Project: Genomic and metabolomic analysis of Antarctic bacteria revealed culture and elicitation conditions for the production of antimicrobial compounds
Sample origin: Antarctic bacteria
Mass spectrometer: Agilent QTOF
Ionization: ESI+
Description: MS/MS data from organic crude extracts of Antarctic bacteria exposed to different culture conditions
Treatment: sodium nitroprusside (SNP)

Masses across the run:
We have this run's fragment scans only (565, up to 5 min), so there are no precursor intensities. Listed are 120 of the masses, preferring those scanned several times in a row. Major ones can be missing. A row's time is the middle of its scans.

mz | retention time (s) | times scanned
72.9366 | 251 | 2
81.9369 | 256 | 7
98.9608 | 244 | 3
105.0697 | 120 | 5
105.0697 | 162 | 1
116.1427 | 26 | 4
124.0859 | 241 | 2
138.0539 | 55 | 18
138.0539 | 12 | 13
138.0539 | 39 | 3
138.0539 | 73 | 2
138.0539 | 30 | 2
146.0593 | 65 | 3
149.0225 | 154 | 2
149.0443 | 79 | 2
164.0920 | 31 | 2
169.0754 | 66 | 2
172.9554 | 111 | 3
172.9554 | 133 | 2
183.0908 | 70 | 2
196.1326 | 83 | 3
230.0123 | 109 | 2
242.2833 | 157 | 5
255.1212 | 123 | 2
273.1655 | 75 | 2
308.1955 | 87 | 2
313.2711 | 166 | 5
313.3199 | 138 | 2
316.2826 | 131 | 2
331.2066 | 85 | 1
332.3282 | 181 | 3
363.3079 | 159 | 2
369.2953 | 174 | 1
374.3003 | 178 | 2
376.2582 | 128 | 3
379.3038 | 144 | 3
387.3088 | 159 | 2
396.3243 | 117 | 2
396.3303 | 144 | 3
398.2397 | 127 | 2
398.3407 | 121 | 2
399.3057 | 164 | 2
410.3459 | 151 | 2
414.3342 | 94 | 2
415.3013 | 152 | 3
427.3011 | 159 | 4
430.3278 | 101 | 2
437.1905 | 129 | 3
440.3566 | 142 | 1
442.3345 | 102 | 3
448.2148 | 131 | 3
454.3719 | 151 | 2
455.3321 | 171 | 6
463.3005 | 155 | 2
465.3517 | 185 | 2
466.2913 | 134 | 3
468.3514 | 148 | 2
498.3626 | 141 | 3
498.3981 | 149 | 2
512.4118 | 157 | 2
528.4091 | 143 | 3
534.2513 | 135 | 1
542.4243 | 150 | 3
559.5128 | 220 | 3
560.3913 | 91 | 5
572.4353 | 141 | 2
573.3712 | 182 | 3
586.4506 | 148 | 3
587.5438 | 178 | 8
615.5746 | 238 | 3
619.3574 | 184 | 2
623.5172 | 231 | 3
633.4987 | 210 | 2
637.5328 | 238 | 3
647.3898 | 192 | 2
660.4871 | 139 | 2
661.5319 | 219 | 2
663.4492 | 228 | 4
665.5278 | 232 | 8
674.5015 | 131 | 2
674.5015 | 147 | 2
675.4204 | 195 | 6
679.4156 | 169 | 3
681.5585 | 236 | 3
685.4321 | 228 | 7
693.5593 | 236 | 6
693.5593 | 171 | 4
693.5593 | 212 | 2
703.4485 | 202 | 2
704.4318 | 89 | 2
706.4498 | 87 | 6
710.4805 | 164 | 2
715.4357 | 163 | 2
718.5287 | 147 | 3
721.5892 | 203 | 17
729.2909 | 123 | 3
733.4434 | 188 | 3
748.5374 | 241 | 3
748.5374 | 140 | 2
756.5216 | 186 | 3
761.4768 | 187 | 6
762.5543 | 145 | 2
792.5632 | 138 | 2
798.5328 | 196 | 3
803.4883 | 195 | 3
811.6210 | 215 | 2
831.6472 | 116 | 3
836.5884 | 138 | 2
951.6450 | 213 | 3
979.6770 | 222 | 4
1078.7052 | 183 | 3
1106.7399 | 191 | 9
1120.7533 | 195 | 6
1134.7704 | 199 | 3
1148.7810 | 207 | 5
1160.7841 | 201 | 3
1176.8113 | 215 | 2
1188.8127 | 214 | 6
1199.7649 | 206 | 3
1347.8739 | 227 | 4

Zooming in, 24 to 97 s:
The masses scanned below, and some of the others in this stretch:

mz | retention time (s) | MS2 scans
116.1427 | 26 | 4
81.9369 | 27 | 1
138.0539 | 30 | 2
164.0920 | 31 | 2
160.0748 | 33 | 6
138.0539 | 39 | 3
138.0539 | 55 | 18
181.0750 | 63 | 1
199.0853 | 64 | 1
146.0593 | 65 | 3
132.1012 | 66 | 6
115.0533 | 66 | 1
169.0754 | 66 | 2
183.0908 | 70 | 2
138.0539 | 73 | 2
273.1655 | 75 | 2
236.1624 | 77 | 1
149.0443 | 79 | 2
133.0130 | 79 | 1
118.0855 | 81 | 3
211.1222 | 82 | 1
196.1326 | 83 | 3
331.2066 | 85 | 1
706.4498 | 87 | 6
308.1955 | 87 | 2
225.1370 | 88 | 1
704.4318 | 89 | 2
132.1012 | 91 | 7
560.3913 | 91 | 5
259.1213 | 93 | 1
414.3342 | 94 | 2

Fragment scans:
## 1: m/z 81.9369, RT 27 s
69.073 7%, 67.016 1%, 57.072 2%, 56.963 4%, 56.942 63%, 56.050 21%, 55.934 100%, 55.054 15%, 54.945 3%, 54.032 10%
Likely inorganic or metal-containing ion.

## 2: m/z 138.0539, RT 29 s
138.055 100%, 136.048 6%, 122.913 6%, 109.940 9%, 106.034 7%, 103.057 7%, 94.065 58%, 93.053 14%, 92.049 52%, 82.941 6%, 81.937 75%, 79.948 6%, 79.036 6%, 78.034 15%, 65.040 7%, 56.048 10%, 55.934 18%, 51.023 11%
Ion formula C7H8NO2+; adduct and structure open. Class: Pyridines and derivatives.
Annotated peaks:
  51.023 = C4H3+ (C3H5NO2 lost)
  56.048 = C3H6N+ (C4H2O2 lost)
  78.034 = C5H4N+ (C2H4O2 lost)
  92.049 = C6H6N+ (CH2O2 lost)
  94.065 = C6H8N+ (CO2 lost)
  138.055 = C7H8NO2+ precursor

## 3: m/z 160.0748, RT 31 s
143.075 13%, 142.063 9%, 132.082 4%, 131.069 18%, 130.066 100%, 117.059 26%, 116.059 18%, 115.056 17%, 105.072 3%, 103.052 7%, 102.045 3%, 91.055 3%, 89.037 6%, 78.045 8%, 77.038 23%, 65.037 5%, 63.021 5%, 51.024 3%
Ion formula C10H10NO+; adduct and structure open. This scan alone may not settle the call.

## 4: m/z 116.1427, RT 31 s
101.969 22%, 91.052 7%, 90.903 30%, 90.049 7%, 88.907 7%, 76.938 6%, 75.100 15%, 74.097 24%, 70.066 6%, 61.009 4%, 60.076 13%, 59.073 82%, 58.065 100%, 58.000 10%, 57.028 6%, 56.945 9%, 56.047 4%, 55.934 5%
Likely formula C7H17N ([M+H]+, ion C7H18N+). Class: Organonitrogen compounds. This scan alone may not settle the call.
Annotated peaks:
  58.065 = C3H8N+ (C4H10 lost)
  74.097 = C4H12N+ (C3H6 lost)
Candidates for C7H17N [M+H]+, with the chance of each:
  Tuaminoheptane, CCCCCC(C)N, p=0.26
  Methylhexanamine, CCC(C)CC(C)N, p=0.09
  other, p=0.65

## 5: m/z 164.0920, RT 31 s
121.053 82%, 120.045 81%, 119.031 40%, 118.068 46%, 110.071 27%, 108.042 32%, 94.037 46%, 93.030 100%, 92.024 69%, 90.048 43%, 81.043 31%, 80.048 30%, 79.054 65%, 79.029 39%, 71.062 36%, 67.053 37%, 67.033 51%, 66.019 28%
Tentatively 6-dimethylaminopurine, CN(C)c1ncnc2nc[nH]c12 (C7H9N5, [M+H]+). Much of the strong signal is not assigned to this ion.

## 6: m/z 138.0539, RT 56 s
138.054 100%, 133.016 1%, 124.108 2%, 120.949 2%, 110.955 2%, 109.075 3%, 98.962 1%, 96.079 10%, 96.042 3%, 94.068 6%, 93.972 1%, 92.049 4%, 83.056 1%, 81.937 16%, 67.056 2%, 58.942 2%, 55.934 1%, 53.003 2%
Best ion formula, uncertain: C7H8NO2+.

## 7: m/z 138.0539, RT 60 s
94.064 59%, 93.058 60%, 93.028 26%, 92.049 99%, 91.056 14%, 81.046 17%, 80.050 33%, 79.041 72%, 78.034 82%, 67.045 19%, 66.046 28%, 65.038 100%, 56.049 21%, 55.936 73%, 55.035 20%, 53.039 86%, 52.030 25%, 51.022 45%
Ion formula C7H8NO2+; adduct and structure open. Class: Pyridines and derivatives.
Annotated peaks:
  51.022 = C4H3+ (C3H5NO2 lost)
  53.039 = C4H5+ (C3H3NO2 lost)
  56.049 = C3H6N+ (C4H2O2 lost)
  65.038 = C5H5+ (C2H3NO2 lost)
  78.034 = C5H4N+ (C2H4O2 lost)
  80.050 = C5H6N+ (C2H2O2 lost)
  92.049 = C6H6N+ (CH2O2 lost)
  94.064 = C6H8N+ (CO2 lost)

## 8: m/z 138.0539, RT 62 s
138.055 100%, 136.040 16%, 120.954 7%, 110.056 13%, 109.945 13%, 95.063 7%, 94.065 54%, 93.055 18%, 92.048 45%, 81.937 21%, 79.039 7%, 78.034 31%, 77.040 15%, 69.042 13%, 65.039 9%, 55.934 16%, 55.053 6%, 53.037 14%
Ion formula C7H8NO2+; adduct and structure open. Class: Pyridines and derivatives.
Annotated peaks:
  53.037 = C4H5+ (C3H3NO2 lost)
  55.053 = C4H7+ (C3HNO2 lost)
  65.039 = C5H5+ (C2H3NO2 lost)
  77.040 = C6H5+ (CH3NO2 lost)
  78.034 = C5H4N+ (C2H4O2 lost)
  92.048 = C6H6N+ (CH2O2 lost)
  94.065 = C6H8N+ (CO2 lost)
  138.055 = C7H8NO2+ precursor

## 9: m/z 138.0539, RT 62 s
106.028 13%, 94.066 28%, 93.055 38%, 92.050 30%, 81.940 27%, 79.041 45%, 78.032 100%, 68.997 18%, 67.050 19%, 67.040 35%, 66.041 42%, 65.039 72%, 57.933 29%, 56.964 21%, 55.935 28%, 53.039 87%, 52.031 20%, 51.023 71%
Ion formula C7H8NO2+; adduct and structure open. Class: Pyridines and derivatives.
Annotated peaks:
  51.023 = C4H3+ (C3H5NO2 lost)
  53.039 = C4H5+ (C3H3NO2 lost)
  65.039 = C5H5+ (C2H3NO2 lost)
  68.997 = C3HO2+ (C4H7N lost)
  78.032 = C5H4N+ (C2H4O2 lost)
  92.050 = C6H6N+ (CH2O2 lost)
  94.066 = C6H8N+ (CO2 lost)
  106.028 = C6H4NO+ (CH4O lost)

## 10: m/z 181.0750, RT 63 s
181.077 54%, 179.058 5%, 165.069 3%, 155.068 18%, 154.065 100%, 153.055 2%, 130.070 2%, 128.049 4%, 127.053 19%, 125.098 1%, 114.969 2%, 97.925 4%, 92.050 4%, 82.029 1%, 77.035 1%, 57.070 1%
Likely formula C12H8N2 ([M+H]+, ion C12H9N2+).
Annotated peaks:
  92.050 = C6H6N+ (C6H3N lost)
  127.053 = C10H7+ (C2H2N2 lost)
  154.065 = C11H8N+ (HCN lost)
  181.077 = C12H9N2+ precursor
Candidates for C12H8N2 [M+H]+, with the chance of each:
  1,10-Phenanthroline, c1cnc2c(c1)ccc1cccnc12, p=0.30
  other, p=0.70

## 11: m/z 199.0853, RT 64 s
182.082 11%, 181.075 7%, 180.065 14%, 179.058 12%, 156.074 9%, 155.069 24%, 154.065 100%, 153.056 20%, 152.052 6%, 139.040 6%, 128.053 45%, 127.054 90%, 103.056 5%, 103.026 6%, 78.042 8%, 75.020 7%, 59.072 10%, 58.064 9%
Likely formula C12H10N2O ([M+H]+, ion C12H11N2O+). This scan alone may not settle the call.
Annotated peaks:
  127.054 = C10H7+ (C2H4N2O lost)
  154.065 = C11H8N+ (CH3NO lost)
  181.075 = C12H9N2+ (H2O lost)
Candidates for C12H10N2O [M+H]+, with the chance of each:
  OCc1nccc2c1[nH]c1ccccc12, p=0.18
  9H-pyrido[3,4-b]indol-3-ylmethanol, OCc1cc2c(cn1)[nH]c1ccccc12, p=0.11
  other, p=0.71

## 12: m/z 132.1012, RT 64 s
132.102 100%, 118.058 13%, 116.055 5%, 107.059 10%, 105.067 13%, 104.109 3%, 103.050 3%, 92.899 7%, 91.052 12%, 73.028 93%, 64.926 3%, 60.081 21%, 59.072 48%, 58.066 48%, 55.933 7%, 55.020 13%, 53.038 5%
Ion formula C6H14NO2+; adduct and structure open. Class: Organonitrogen compounds.
Annotated peaks:
  53.038 = C4H5+
  58.066 = C3H8N+ (C3H6O2 lost)
  60.081 = C3H10N+ (C3H4O2 lost)
  73.028 = C3H5O2+ (C3H9N lost)
  132.102 = C6H14NO2+ precursor
Candidates for C6H13NO2 [M+H]+, with the chance of each:
  Beta-alanine betaine, C[N+](C)(C)CCC(=O)[O-], p=0.43
  other, p=0.57

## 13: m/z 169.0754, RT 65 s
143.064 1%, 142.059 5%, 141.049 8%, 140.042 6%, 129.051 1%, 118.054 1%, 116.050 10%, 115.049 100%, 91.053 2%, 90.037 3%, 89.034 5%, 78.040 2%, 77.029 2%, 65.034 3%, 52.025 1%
Ion formula C11H9N2+; adduct and structure open. This scan alone may not settle the call. Much of the strong signal is not assigned to this ion.

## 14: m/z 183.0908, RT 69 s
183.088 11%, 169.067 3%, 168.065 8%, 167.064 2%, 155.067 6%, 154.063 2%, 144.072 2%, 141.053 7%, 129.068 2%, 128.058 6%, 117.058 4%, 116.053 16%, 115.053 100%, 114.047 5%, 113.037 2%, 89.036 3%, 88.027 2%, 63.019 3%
Likely formula C12H10N2 ([M+H]+, ion C12H11N2+). This scan alone may not settle the call.
Annotated peaks:
  115.053 = C9H7+ (C3H4N2 lost)

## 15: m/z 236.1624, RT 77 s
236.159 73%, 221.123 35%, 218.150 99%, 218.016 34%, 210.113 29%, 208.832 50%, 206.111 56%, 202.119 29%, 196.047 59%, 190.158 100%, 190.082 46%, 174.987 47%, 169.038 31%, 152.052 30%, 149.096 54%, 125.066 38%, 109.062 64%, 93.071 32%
Neutral losses: CH2O2 to 190.158.

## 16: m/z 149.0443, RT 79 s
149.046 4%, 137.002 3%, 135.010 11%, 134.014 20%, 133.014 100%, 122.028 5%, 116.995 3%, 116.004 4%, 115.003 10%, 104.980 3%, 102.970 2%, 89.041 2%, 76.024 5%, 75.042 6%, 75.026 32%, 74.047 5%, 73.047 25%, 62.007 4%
Small ions: 75.042 C3H7O2+. Formula candidates: C6H13S2+, score 0.20.

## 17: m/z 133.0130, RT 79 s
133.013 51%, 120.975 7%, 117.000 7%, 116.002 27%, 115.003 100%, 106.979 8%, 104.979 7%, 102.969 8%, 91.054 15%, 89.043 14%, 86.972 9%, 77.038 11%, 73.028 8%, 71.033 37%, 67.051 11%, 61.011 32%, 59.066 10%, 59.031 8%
Best ion formula, uncertain: C4H5O5+.

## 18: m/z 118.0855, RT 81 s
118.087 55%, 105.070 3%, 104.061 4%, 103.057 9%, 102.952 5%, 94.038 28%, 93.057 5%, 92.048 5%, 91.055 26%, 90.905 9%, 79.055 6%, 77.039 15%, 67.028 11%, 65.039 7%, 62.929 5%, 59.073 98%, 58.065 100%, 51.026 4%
Ion formula C5H12NO2+; adduct and structure open. Class: Carboxylic acids and derivatives.
Annotated peaks:
  58.065 = C3H8N+ (C2H4O2 lost)
  65.039 = C5H5+ (2 H2O + NH3 lost)
  118.087 = C5H12NO2+ precursor

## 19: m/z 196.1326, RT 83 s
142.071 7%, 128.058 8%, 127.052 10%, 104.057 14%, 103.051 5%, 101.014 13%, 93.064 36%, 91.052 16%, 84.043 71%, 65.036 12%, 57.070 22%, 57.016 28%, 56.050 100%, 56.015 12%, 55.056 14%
Ion formula C11H18NO2+; adduct and structure open.
Annotated peaks:
  55.056 = C4H7+
  56.050 = C3H6N+
  57.070 = C4H9+
  84.043 = C4H6NO+
  91.052 = C7H7+

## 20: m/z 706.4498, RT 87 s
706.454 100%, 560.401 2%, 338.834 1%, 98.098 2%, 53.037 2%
Best ion formula, uncertain: C39H64NO10+. This scan alone may not settle the call.
Annotated peaks:
  53.037 = C4H5+
  706.454 = C39H64NO10+ precursor

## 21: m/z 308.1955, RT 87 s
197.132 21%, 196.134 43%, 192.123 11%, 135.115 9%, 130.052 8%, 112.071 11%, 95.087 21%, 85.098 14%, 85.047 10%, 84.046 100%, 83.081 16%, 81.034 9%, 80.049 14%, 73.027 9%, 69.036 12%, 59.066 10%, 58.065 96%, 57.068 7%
Best ion formula, uncertain: C16H26N3O3+.
Annotated peaks:
  58.065 = C3H8N+
  80.049 = C5H6N+
  81.034 = C5H5O+
  84.046 = C4H6NO+
  95.087 = C7H11+
  135.115 = C10H15+
  196.134 = C11H18NO2+
  197.132 = C15H17+

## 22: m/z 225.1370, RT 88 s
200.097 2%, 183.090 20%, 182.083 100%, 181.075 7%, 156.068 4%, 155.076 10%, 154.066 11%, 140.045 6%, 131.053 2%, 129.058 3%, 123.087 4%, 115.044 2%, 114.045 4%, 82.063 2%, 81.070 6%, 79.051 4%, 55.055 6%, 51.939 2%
[M+H]+ of C15H16N2; a weak lead is 1-butyl-9H-pyrido[3,4-b]indole, CCCCc1nccc2c1[nH]c1ccccc12 or something close to it.
Annotated peaks:
  55.055 = C4H7+
  81.070 = C6H9+
  154.066 = C11H8N+ (C4H9N lost)
  181.075 = C12H9N2+ (C3H8 lost)

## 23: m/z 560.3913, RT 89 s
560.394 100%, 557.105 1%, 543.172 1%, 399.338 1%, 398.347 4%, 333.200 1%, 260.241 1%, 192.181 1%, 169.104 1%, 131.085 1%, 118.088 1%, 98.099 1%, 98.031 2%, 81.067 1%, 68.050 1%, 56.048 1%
Best ion formula, uncertain: C33H54NO6+. This scan alone may not settle the call.

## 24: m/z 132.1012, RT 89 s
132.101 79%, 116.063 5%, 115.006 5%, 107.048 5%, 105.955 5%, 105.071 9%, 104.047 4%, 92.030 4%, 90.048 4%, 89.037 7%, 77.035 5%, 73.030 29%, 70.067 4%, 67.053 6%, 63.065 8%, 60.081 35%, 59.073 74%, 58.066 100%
Ion formula C6H14NO2+; adduct and structure open. Class: Organonitrogen compounds.
Annotated peaks:
  58.066 = C3H8N+ (C3H6O2 lost)
  60.081 = C3H10N+ (C3H4O2 lost)
  67.053 = C5H7+
  73.030 = C3H5O2+ (C3H9N lost)
  132.101 = C6H14NO2+ precursor
Candidates for C6H13NO2 [M+H]+, with the chance of each:
  Beta-alanine betaine, C[N+](C)(C)CCC(=O)[O-], p=0.44
  other, p=0.56

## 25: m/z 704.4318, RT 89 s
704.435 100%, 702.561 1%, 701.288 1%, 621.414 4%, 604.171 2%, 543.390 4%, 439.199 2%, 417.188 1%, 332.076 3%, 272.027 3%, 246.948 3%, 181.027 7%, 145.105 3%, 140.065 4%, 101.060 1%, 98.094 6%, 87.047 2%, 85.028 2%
Best ion formula, uncertain: C39H62NO10+. Another ion of the same compound would help confirm this.

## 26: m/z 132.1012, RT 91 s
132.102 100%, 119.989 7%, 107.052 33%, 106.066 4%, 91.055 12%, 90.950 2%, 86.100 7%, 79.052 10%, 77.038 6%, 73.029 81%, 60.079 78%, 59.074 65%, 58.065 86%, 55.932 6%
Likely formula C6H13NO2 ([M+H]+, ion C6H14NO2+).
Annotated peaks:
  58.065 = C3H8N+ (C3H6O2 lost)
  60.079 = C3H10N+ (C3H4O2 lost)
  73.029 = C3H5O2+ (C3H9N lost)
  132.102 = C6H14NO2+ precursor
Candidates for C6H13NO2 [M+H]+, with the chance of each:
  Beta-alanine betaine, C[N+](C)(C)CCC(=O)[O-], p=0.55
  other, p=0.45

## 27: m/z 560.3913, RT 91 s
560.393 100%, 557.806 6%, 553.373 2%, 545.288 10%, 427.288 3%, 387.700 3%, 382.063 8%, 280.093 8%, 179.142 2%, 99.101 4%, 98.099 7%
Ion formula C33H54NO6+; adduct and structure open. This scan alone may not settle the call.

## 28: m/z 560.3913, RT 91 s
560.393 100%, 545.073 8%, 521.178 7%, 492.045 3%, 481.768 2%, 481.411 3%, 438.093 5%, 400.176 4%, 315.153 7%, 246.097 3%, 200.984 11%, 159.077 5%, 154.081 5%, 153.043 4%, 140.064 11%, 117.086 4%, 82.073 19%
Best ion formula, uncertain: C33H54NO6+. This scan alone may not settle the call.

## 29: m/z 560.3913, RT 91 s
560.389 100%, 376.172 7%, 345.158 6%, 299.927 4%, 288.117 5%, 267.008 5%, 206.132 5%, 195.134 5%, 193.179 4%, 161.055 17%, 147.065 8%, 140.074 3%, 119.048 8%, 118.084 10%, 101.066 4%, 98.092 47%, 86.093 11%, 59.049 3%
Ion formula C33H54NO6+; adduct and structure open. This scan alone may not settle the call.

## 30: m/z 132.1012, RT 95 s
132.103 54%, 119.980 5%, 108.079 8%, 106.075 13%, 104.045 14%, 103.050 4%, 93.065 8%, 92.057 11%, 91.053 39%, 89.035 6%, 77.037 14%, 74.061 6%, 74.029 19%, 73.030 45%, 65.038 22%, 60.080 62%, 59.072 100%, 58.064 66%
Ion formula C6H14NO2+; adduct and structure open. This scan alone may not settle the call.
Annotated peaks:
  58.064 = C3H8N+ (C3H6O2 lost)
  60.080 = C3H10N+ (C3H4O2 lost)
  65.038 = C5H5+
  73.030 = C3H5O2+ (C3H9N lost)
  74.061 = C3H8NO+ (C3H6O lost)
  132.103 = C6H14NO2+ precursor
Candidates, with the chance of each:
  (2-hydroxy-3-oxopropyl)-trimethylazanium, C[N+](C)(C)CC(O)C=O as [M]+, p=0.17
  Beta-alanine betaine, C[N+](C)(C)CCC(=O)[O-] as [M+H]+, p=0.13
  other, p=0.70

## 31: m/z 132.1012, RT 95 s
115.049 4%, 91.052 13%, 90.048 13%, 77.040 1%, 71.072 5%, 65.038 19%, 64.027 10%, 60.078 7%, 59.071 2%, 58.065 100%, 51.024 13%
Likely formula C6H13NO2 ([M+H]+, ion C6H14NO2+).
Annotated peaks:
  51.024 = C4H3+
  58.065 = C3H8N+ (C3H6O2 lost)
  65.038 = C5H5+
Candidates, with the chance of each:
  Alanine betaine, CC(C(=O)[O-])[N+](C)(C)C as [M+H]+, p=0.28
  (2-methoxy-2-oxoethyl)-trimethylazanium, COC(=O)C[N+](C)(C)C as [M]+, p=0.07
  Beta-alanine betaine, C[N+](C)(C)CCC(=O)[O-] as [M+H]+, p=0.04
  (3-hydroxy-2-oxopropyl)-trimethylazanium, C[N+](C)(C)CC(=O)CO as [M]+, p=0.04
  other, p=0.57

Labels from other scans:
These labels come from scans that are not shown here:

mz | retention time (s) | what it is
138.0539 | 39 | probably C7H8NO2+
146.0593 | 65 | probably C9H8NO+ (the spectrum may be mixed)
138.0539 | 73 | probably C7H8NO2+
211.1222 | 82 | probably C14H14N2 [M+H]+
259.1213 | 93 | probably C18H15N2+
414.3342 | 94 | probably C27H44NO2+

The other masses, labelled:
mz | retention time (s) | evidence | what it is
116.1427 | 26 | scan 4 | probably C7H17N [M+H]+
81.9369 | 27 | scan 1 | probably an inorganic or metal-containing ion
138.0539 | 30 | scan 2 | C7H8NO2+
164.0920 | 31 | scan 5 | tentatively 6-dimethylaminopurine, C7H9N5 [M+H]+ (the spectrum may be mixed)
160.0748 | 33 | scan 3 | probably C10H10NO+
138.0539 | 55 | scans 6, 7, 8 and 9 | tentatively C7H8NO2+
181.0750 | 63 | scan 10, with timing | probably [M+H-H2O]+ of the molecule that gives 199.0853 (C12H10N2O)
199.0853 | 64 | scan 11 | probably C12H10N2O [M+H]+
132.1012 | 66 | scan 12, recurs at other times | C6H14NO2+ (perhaps background, or a peak's tail)
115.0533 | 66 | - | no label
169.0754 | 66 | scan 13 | probably C11H9N2+ (the spectrum may be mixed)
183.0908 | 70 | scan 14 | probably C12H10N2 [M+H]+
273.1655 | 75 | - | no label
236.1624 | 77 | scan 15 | no label
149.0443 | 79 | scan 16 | no label
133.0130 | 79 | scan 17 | tentatively C4H5O5+
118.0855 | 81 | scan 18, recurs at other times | C5H12NO2+ (perhaps background, or a peak's tail)
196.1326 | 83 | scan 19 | C11H18NO2+
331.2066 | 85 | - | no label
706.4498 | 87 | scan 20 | tentatively C39H64NO10+
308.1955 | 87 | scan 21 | tentatively C16H26N3O3+
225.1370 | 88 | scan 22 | tentatively 1-butyl-9H-pyrido[3,4-b]indole or an isomer, C15H16N2 [M+H]+
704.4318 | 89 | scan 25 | tentatively C39H62NO10+
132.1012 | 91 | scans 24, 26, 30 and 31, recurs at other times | probably C6H13NO2 [M+H]+ (perhaps background, or a peak's tail)
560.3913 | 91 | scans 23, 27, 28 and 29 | tentatively C33H54NO6+

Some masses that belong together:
- At 64 s, 2 masses probably come from one molecule, C12H10N2O: 199.0853 [M+H]+ and 181.0750 [M+H-H2O]+.